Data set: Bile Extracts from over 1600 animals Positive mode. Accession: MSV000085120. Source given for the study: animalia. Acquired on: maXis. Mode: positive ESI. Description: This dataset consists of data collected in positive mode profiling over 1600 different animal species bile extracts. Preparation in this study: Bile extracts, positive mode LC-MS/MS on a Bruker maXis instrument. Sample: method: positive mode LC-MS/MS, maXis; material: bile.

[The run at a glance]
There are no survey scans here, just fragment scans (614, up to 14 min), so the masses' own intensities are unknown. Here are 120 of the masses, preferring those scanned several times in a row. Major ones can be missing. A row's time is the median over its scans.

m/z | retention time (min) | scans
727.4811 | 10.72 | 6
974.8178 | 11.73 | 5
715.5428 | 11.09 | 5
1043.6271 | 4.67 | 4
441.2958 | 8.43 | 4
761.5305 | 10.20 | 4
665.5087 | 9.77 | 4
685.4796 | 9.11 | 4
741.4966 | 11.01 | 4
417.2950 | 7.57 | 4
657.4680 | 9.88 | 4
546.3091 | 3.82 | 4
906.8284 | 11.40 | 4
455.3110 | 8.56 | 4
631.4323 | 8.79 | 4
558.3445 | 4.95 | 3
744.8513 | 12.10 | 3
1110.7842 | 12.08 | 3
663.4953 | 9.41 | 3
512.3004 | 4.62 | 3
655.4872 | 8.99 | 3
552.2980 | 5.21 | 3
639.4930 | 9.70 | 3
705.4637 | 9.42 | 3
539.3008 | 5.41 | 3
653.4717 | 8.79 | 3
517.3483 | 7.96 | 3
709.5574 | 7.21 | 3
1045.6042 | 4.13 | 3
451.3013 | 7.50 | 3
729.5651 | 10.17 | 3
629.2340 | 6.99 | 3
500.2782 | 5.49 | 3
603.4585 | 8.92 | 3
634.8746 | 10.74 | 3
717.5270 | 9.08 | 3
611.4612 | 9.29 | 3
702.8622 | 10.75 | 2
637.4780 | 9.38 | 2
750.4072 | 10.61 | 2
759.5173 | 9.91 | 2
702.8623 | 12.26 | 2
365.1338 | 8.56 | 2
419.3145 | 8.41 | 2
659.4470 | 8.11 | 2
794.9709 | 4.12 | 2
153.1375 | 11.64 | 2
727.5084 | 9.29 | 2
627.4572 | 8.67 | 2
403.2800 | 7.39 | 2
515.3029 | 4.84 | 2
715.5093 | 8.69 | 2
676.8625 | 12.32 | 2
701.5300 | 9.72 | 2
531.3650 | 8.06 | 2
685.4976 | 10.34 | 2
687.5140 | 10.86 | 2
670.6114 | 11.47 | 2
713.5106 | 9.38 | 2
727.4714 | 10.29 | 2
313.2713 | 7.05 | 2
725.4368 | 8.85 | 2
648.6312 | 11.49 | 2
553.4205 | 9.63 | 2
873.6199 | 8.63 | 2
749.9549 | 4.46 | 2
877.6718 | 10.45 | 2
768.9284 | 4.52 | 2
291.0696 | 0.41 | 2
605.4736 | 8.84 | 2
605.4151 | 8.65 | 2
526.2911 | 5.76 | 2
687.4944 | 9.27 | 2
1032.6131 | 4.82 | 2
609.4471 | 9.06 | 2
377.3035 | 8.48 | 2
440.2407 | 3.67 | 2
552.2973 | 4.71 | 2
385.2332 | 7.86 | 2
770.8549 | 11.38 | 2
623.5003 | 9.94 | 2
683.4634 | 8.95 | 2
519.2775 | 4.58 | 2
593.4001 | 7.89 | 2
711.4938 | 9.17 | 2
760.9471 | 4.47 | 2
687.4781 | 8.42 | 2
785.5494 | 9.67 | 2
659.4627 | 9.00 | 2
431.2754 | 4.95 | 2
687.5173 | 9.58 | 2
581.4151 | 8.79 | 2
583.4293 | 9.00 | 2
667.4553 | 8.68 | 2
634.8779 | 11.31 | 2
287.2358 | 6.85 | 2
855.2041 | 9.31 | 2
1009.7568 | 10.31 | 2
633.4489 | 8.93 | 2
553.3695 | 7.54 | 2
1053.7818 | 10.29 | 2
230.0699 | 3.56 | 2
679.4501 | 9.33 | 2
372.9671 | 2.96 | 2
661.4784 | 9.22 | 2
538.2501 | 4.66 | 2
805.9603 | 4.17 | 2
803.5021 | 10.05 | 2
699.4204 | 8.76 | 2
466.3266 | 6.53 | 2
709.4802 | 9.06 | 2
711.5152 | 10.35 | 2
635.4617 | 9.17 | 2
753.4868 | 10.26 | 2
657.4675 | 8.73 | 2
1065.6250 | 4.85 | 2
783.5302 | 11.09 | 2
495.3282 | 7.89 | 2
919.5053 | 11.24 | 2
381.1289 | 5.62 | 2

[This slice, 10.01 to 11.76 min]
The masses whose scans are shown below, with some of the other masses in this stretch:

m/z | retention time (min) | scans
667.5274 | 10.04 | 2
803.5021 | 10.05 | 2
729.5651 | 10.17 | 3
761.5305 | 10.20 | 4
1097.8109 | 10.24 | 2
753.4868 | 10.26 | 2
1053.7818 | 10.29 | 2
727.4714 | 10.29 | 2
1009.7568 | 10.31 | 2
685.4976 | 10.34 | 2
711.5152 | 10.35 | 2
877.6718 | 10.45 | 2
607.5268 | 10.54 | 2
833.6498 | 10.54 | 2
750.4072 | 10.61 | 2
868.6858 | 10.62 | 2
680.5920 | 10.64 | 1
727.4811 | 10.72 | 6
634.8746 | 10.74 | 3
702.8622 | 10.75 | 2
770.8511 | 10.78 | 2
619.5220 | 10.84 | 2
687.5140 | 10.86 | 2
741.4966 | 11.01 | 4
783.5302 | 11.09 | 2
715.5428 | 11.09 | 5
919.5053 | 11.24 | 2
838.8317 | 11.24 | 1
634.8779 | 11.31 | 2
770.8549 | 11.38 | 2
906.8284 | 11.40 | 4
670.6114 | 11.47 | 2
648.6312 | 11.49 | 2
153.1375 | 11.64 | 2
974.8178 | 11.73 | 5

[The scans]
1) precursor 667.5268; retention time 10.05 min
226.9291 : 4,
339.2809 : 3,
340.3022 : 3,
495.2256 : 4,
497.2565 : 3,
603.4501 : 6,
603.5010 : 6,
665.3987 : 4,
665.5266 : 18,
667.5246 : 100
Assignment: Best ion formula, uncertain: C43H71O5+.

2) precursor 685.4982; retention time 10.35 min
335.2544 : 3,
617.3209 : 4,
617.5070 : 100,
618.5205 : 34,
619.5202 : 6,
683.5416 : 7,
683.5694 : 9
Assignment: Reads as inorganic or metal-containing ion. This scan alone may not settle the call.

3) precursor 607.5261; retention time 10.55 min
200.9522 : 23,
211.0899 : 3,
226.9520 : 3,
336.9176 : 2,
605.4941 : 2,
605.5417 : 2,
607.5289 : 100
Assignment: Best ion formula, uncertain: C38H71O5+. Another ion of the same compound would help confirm this.

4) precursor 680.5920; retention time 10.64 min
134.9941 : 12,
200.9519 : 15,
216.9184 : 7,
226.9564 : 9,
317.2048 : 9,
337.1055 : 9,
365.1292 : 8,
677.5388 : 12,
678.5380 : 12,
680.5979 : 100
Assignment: Best ion formula, uncertain: C45H78NO3+. Another ion of the same compound would help confirm this.

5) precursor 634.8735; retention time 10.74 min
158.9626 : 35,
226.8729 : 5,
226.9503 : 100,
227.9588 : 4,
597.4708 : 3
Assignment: Reads as salt cluster ion.

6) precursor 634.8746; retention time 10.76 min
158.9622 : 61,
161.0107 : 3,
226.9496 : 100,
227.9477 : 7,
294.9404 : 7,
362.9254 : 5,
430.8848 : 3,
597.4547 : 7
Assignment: Reads as salt cluster ion.

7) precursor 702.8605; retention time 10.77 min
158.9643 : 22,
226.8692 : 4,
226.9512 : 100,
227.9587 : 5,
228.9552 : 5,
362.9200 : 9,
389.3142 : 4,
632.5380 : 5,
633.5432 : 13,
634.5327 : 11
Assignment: Reads as salt cluster ion.

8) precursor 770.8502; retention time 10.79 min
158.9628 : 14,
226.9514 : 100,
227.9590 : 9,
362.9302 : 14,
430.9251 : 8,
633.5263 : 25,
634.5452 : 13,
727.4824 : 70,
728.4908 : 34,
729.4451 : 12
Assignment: Reads as salt cluster ion. This scan alone may not settle the call.

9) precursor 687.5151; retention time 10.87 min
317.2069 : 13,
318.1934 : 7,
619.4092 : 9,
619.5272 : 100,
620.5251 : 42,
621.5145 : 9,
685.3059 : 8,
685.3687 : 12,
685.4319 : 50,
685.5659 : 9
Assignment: Reads as inorganic or metal-containing ion.

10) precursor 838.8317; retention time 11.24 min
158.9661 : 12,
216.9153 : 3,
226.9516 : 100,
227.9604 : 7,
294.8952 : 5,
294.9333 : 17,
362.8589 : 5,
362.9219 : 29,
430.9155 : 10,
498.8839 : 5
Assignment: Reads as salt cluster ion (C12H8O20F6Na11+).

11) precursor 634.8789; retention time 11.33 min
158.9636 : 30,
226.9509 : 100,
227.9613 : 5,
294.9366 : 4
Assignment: Reads as salt cluster ion.

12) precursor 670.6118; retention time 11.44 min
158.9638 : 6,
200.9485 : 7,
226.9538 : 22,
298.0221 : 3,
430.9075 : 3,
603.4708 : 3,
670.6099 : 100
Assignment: Reads as inorganic or metal-containing ion.

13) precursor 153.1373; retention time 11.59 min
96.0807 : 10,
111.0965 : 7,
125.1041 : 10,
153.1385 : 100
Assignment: Best ion formula, uncertain: C9H17N2+. This scan alone may not settle the call.

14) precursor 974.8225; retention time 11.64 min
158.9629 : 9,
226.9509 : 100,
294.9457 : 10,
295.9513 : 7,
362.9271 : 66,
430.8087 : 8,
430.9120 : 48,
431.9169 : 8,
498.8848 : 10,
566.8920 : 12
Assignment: Reads as salt cluster ion (C14H14O28Na15+).

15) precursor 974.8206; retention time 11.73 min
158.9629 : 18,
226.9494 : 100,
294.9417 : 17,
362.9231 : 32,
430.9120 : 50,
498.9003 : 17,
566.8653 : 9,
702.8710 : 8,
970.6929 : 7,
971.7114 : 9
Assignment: Reads as salt cluster ion (C14H14O28Na15+).

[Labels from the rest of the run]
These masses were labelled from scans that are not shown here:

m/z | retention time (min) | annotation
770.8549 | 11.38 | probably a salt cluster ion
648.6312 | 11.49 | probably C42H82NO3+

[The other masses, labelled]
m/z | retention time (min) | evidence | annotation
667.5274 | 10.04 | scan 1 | tentatively C43H71O5+
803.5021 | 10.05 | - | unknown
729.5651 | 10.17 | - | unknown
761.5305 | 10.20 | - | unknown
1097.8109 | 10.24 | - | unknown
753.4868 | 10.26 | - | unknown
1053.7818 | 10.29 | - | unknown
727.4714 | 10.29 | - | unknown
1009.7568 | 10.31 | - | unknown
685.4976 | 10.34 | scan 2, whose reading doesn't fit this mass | unknown
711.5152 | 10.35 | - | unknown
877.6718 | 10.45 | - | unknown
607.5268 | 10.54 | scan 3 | tentatively C38H71O5+
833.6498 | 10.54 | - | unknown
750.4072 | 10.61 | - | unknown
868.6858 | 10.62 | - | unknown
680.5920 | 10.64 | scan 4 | tentatively C45H78NO3+
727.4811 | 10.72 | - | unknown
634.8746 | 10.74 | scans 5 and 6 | probably a salt cluster ion
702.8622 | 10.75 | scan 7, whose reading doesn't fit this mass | unknown
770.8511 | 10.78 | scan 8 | probably a salt cluster ion
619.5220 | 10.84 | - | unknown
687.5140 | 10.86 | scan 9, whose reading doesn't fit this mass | unknown
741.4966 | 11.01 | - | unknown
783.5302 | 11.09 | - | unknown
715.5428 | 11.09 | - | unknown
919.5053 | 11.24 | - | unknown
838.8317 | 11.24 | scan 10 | probably a salt cluster ion
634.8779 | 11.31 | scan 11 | probably a salt cluster ion
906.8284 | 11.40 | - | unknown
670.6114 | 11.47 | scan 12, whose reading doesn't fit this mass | unknown
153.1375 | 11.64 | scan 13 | tentatively C9H17N2+
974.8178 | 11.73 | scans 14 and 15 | probably a salt cluster ion